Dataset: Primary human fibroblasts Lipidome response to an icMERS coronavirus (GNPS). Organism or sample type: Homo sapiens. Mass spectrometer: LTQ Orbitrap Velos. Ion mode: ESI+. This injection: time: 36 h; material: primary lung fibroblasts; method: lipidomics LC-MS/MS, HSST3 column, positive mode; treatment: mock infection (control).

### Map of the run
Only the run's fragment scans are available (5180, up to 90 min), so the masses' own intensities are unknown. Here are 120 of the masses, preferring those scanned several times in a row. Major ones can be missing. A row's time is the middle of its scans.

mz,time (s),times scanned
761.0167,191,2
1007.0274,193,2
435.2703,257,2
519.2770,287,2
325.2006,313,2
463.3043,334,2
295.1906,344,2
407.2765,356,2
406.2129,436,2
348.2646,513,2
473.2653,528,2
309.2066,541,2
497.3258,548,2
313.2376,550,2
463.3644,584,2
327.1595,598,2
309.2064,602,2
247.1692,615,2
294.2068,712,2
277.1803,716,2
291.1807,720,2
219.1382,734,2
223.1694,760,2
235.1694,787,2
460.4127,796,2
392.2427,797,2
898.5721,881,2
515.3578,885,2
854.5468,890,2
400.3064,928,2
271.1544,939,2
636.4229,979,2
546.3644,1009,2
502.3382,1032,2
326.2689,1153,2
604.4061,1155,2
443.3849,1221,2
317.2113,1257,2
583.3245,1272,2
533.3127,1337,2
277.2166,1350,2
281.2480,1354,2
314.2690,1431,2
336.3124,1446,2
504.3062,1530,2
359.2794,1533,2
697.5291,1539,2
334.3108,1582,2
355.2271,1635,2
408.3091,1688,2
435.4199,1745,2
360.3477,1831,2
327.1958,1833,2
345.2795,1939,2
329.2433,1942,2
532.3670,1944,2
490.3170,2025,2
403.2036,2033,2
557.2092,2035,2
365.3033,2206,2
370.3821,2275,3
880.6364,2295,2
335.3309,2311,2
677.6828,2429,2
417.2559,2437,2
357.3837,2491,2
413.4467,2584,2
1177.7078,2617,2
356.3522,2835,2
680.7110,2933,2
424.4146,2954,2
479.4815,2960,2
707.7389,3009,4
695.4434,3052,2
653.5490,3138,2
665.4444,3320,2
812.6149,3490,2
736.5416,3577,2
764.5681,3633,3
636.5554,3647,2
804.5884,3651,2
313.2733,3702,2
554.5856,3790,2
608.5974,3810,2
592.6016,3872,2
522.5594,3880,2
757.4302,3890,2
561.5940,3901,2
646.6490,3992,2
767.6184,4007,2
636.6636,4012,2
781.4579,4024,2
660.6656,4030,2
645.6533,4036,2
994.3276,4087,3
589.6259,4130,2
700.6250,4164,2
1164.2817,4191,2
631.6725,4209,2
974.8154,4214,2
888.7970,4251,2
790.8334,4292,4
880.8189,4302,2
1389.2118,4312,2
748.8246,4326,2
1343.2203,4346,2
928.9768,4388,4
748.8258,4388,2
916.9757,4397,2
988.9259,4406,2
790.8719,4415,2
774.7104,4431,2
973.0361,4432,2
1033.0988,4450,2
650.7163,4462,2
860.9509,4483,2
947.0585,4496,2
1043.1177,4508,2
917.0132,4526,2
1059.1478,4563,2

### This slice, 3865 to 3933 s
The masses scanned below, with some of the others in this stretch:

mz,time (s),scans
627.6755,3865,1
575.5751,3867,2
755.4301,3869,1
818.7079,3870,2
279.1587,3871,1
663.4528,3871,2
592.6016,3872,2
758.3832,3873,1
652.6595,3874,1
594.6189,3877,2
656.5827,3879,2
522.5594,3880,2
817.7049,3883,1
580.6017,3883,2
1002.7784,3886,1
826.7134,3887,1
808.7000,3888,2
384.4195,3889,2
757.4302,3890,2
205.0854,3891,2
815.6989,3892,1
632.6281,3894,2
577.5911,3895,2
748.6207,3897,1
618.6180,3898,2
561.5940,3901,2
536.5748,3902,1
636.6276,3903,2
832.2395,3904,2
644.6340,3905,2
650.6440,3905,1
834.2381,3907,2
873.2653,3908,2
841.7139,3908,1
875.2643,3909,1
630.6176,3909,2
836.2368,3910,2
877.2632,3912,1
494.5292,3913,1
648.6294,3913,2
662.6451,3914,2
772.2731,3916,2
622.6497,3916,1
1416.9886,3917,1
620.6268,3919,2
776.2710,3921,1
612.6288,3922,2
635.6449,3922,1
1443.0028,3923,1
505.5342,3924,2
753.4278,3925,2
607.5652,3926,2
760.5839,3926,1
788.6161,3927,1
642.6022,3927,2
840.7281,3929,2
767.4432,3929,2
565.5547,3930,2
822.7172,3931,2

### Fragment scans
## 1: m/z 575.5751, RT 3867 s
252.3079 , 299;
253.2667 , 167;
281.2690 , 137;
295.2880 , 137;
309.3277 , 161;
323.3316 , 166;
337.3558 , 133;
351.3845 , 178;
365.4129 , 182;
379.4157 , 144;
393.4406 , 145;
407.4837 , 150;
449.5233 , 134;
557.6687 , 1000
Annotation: Best ion formula, uncertain: C39H75O2+. Another ion of the same compound would help confirm this. Some main peaks are unassigned, so the spectrum may be mixed.

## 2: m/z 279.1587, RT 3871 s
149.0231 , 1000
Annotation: Ion C16H23O4+, likely [M+H]+ of C16H22O4; structure open. Class: Benzene and substituted derivatives. A better scan would help confirm this.
Peaks: m/z 149.0231 C8H5O3+
Candidates for C16H22O4 [M+H]+, with the chance of each: Diisobutyl phthalate, CC(C)COC(=O)c1ccccc1C(=O)OCC(C)C: 0.22; Dibutyl phthalate, CCCCOC(=O)c1ccccc1C(=O)OCCCC: 0.04; Octyl hydrogen phthalate, CCCCCCCCOC(=O)c1ccccc1C(=O)O: 0.03; other: 0.71

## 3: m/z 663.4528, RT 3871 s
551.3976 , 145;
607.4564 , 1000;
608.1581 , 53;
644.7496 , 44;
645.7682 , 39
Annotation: The ion is C42H64O4P+. A better scan would help confirm this. Some main peaks are unassigned, so the spectrum may be mixed.

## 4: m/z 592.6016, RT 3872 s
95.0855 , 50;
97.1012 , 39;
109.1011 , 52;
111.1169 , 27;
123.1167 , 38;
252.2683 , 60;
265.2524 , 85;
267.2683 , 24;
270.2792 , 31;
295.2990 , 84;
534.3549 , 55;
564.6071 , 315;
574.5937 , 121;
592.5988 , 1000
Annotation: The ion is C39H78NO2+.
Peaks: m/z 592.5988 precursor; m/z 574.5937 C39H76NO+; m/z 564.6071 C38H78NO+; m/z 295.2990 C20H39O+; m/z 270.2792 C17H36NO+; m/z 267.2683 C18H35O+; m/z 265.2524 C18H33O+; m/z 252.2683 C17H34N+; m/z 123.1167 C9H15+; m/z 111.1169 C8H15+; m/z 109.1011 C8H13+; m/z 97.1012 C7H13+; m/z 95.0855 C7H11+

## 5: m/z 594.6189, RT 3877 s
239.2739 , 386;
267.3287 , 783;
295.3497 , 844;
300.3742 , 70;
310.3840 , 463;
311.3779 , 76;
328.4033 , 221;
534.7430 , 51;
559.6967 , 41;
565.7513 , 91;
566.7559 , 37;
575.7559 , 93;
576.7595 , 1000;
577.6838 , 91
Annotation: Best ion formula, uncertain: C39H80NO2+. A better scan would help confirm this.

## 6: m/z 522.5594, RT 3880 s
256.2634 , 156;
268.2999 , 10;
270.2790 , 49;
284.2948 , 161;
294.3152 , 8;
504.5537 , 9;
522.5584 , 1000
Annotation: [M+H]+ of C35H71NO; a weak lead is N-heptadecyloctadecanamide, CCCCCCCCCCCCCCCCCNC(=O)CCCCCCCCCCCCCCCCC or something close to it.
Peaks: m/z 522.5584 precursor; m/z 504.5537 C35H70N+; m/z 294.3152 C20H40N+; m/z 284.2948 C18H38NO+; m/z 270.2790 C17H36NO+; m/z 268.2999 C18H38N+; m/z 256.2634 C16H34NO+
Candidates for C35H71NO [M+H]+, with the chance of each: N-heptadecyloctadecanamide, CCCCCCCCCCCCCCCCCNC(=O)CCCCCCCCCCCCCCCCC: 0.23; CCCCCCCCCCCCCCCCCCCNC(=O)CCCCCCCCCCCCCCC (in silico): 0.13; N-octadecylheptadecanamide, CCCCCCCCCCCCCCCCCCNC(=O)CCCCCCCCCCCCCCCC: 0.03; other: 0.61

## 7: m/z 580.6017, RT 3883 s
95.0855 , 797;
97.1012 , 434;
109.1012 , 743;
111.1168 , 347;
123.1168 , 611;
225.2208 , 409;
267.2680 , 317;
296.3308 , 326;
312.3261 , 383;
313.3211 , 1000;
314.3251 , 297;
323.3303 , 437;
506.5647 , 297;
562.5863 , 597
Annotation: By mass alone: 123.1168 C9H15+, 111.1168 C8H15+, 109.1012 C8H13+, 97.1012 C7H13+, 95.0855 C7H11+.

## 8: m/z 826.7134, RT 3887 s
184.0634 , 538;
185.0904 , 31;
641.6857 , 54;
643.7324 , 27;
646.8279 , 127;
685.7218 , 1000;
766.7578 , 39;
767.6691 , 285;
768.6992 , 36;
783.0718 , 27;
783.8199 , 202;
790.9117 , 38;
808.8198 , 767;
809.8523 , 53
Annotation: Best ion formula, uncertain: C49H96NO8+. Another ion of the same compound would help confirm this.

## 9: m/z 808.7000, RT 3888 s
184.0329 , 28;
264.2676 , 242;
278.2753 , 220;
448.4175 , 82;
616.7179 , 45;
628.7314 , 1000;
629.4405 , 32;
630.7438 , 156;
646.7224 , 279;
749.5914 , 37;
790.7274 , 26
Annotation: Best ion formula, uncertain: C49H94NO7+. Some main peaks are unassigned, so the spectrum may be mixed.

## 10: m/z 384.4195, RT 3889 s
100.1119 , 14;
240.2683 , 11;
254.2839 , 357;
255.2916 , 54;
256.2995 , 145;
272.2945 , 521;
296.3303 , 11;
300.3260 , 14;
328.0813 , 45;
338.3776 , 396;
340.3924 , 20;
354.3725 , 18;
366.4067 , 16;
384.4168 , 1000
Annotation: The ion is C25H54NO+. Class: Organonitrogen compounds.
Peaks: m/z 384.4168 precursor; m/z 338.3776 C23H48N+; m/z 272.2945 C17H38NO+; m/z 256.2995 C17H38N+; m/z 254.2839 C17H36N+

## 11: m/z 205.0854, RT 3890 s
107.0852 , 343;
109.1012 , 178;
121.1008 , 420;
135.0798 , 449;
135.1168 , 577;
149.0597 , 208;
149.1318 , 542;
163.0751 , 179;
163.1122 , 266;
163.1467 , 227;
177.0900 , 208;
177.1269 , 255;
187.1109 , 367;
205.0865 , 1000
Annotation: The ion is C12H13O3+.

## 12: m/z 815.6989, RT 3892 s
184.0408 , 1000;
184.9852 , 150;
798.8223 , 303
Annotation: Likely the lipid SM 42:1;O2 (C47H96N2O6P, [M]+).

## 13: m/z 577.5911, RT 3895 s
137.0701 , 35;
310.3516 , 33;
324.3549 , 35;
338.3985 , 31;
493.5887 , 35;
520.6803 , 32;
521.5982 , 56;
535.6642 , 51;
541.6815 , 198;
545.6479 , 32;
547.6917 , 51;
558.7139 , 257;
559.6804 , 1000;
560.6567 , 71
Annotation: Best ion formula, uncertain: C39H77O2+. A better scan would help confirm this.

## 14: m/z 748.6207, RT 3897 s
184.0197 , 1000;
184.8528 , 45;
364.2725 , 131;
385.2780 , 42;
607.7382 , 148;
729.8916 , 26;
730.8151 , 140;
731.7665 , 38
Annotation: Best ion formula, uncertain: C42H87NO7P+. A better scan would help confirm this. Some main peaks are unassigned, so the spectrum may be mixed.

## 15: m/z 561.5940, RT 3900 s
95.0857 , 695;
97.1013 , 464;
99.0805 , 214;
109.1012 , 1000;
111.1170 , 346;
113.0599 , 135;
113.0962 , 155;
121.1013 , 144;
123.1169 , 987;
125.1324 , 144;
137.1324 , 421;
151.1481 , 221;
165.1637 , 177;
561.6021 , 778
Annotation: By mass alone: 165.1637 C12H21+, 151.1481 C11H19+, 137.1324 C10H17+, 125.1324 C9H17+, 123.1169 C9H15+, 121.1013 C9H13+, 111.1170 C8H15+, 109.1012 C8H13+, 97.1013 C7H13+, 95.0857 C7H11+. Formula candidates: C39H77O+ 0.17.

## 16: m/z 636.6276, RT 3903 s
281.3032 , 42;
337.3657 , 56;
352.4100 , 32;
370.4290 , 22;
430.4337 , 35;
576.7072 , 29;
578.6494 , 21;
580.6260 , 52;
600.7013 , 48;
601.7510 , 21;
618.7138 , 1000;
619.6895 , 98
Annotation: The ion is C41H82NO3+. A better scan would help confirm this.

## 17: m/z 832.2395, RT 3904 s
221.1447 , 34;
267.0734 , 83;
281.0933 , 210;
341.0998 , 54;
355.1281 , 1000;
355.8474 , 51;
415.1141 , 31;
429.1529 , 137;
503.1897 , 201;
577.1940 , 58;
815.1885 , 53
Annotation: Reads as siloxane background ion. A better scan would help confirm this.

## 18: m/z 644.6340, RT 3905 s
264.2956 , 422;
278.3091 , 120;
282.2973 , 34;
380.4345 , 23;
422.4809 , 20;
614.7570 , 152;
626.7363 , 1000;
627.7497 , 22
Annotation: The ion is C43H82NO2+. A better scan would help confirm this. Some main peaks are unassigned, so the spectrum may be mixed.

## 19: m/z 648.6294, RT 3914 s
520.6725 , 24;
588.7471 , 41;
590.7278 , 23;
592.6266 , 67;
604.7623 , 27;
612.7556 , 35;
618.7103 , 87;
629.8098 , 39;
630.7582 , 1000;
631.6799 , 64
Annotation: Best ion formula, uncertain: C42H82NO3+.

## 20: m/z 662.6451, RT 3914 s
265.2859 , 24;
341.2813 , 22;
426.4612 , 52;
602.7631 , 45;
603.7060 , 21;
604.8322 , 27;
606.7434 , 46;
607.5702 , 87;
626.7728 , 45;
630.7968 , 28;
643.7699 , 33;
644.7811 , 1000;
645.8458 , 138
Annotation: The ion is C43H84NO3+. A better scan would help confirm this.

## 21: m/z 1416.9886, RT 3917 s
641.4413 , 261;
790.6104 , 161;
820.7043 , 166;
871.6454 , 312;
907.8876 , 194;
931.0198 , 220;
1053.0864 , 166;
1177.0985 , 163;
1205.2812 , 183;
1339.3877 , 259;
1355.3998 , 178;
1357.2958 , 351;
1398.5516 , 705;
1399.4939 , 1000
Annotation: Best ion formula, uncertain: C77H144NO17P2+. Some main peaks are unassigned, so the spectrum may be mixed.

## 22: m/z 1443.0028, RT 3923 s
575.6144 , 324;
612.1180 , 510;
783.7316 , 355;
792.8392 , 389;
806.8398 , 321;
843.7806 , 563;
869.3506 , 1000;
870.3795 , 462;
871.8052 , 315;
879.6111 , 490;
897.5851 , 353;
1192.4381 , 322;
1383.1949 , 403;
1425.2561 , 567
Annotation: Best ion formula, uncertain: C79H146NO17P2+. Some main peaks are unassigned, so the spectrum may be mixed.

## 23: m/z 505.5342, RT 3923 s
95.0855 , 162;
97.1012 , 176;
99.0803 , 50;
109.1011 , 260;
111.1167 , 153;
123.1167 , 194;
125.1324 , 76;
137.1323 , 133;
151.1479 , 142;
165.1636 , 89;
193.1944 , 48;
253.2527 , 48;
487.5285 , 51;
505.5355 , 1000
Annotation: Ion C35H69O+, likely [M+H]+ of C35H68O; structure open.
Peaks: m/z 505.5355 precursor; m/z 253.2527 C17H33O+; m/z 193.1944 C14H25+; m/z 165.1636 C12H21+; m/z 151.1479 C11H19+; m/z 137.1323 C10H17+; m/z 125.1324 C9H17+; m/z 123.1167 C9H15+; m/z 111.1167 C8H15+; m/z 109.1011 C8H13+; m/z 99.0803 C6H11O+; m/z 97.1012 C7H13+; m/z 95.0855 C7H11+
Candidates for C35H68O [M+H]+, with the chance of each: pentatriacont-26-en-2-one, CCCCCCCCC=CCCCCCCCCCCCCCCCCCCCCCCCC(C)=O: 0.07; pentatriacont-9-en-18-one, CCCCCCCCC=CCCCCCCCC(=O)CCCCCCCCCCCCCCCCC: 0.06; other: 0.87

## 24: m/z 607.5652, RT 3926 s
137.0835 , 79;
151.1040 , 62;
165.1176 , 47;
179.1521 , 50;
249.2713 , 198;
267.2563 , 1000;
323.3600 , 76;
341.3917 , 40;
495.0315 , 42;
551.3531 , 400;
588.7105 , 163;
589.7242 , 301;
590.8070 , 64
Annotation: The ion is C39H75O4+. A better scan would help confirm this.

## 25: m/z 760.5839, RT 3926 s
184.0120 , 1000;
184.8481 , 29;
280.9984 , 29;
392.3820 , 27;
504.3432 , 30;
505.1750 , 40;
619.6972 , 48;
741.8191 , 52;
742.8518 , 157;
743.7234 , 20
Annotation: A weak lead: PC 34:1, C42H83NO8P, [M]+.

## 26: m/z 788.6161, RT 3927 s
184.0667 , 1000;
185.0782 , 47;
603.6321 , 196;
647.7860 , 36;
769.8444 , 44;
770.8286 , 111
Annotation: Best ion formula, uncertain: C44H87NO8P+. A better scan would help confirm this. Some main peaks are unassigned, so the spectrum may be mixed.

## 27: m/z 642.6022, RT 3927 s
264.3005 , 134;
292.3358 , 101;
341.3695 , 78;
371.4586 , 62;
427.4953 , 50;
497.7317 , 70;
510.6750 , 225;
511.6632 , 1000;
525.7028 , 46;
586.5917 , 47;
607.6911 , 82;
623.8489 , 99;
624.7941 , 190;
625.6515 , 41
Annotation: Best ion formula, uncertain: C39H80NO5+. A better scan would help confirm this. Some main peaks are unassigned, so the spectrum may be mixed.

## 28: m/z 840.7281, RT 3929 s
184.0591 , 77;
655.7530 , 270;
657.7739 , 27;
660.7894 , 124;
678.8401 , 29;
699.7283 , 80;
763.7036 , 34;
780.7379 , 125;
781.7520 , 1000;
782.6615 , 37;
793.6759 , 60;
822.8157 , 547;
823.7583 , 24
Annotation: Best ion formula, uncertain: C50H98NO8+. Some main peaks are unassigned, so the spectrum may be mixed.

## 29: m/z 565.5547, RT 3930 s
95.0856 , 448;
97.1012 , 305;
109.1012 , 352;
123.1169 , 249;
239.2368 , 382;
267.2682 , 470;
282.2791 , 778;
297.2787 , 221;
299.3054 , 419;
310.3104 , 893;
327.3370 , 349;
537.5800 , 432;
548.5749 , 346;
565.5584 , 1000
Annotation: By mass alone: 123.1169 C9H15+, 109.1012 C8H13+, 97.1012 C7H13+, 95.0856 C7H11+.

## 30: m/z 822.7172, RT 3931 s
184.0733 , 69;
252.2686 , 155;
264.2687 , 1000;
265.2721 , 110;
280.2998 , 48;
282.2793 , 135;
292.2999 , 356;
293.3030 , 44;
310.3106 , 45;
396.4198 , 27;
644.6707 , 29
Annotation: A weak lead: HexCer 44:1;O2, C50H97NO8, [M+H-H2O]+.
Peaks: m/z 310.3106 C20H40NO+; m/z 292.2999 C20H38N+; m/z 282.2793 C18H36NO+; m/z 280.2998 C19H38N+; m/z 264.2687 C18H34N+; m/z 252.2686 C17H34N+

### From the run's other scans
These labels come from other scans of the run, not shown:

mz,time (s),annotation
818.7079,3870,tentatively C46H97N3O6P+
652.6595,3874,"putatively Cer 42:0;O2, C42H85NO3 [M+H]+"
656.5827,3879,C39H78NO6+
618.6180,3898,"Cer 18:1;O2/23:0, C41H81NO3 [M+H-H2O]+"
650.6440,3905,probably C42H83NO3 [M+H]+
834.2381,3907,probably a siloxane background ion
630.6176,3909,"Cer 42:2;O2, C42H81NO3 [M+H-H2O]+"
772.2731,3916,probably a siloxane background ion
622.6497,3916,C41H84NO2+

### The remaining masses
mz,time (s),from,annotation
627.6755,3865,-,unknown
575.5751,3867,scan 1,tentatively C39H75O2+ (the spectrum may be mixed)
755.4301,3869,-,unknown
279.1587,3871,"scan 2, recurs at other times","probably C16H22O4 [M+H]+ (perhaps background, or a peak's tail)"
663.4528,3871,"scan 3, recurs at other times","probably C42H64O4P+ (the spectrum may be mixed) (perhaps background, or a peak's tail)"
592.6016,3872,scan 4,C39H78NO2+
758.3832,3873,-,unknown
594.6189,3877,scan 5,tentatively C39H80NO2+
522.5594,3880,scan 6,"tentatively N-heptadecyloctadecanamide or an isomer, C35H71NO [M+H]+, usually a lab contaminant"
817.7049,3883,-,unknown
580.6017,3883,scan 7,unknown
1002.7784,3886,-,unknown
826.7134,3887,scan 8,tentatively C49H96NO8+
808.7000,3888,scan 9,tentatively C49H94NO7+ (the spectrum may be mixed)
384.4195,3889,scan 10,C25H54NO+
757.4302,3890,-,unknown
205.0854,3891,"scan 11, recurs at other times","probably C12H13O3+ (perhaps background, or a peak's tail)"
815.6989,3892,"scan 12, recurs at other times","likely SM 42:1;O2, C47H96N2O6P [M]+ (perhaps background, or a peak's tail)"
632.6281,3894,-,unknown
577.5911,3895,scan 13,tentatively C39H77O2+
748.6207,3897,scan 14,tentatively C42H87NO7P+ (the spectrum may be mixed)
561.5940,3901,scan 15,unknown
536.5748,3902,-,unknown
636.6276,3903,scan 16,probably C41H82NO3+
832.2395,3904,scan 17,probably a siloxane background ion
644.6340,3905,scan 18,probably C43H82NO2+ (the spectrum may be mixed)
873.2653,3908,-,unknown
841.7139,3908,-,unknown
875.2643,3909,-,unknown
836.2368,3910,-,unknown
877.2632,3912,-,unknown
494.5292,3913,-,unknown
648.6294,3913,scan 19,tentatively C42H82NO3+
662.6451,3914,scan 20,probably C43H84NO3+
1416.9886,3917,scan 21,tentatively C77H144NO17P2+ (the spectrum may be mixed)
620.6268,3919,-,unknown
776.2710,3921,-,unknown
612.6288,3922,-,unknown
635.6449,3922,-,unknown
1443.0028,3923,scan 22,tentatively C79H146NO17P2+ (the spectrum may be mixed)
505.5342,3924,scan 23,probably C35H68O [M+H]+
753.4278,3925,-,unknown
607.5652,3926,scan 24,probably C39H75O4+
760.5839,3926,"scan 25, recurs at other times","tentatively PC 34:1, C42H83NO8P [M]+ (perhaps background, or a peak's tail)"
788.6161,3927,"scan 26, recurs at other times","tentatively C44H87NO8P+ (the spectrum may be mixed) (perhaps background, or a peak's tail)"
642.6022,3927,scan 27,tentatively C39H80NO5+ (the spectrum may be mixed)
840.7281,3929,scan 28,tentatively C50H98NO8+ (the spectrum may be mixed)
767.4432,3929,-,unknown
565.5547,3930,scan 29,unknown
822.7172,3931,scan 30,"tentatively HexCer 44:1;O2, C50H97NO8 [M+H-H2O]+"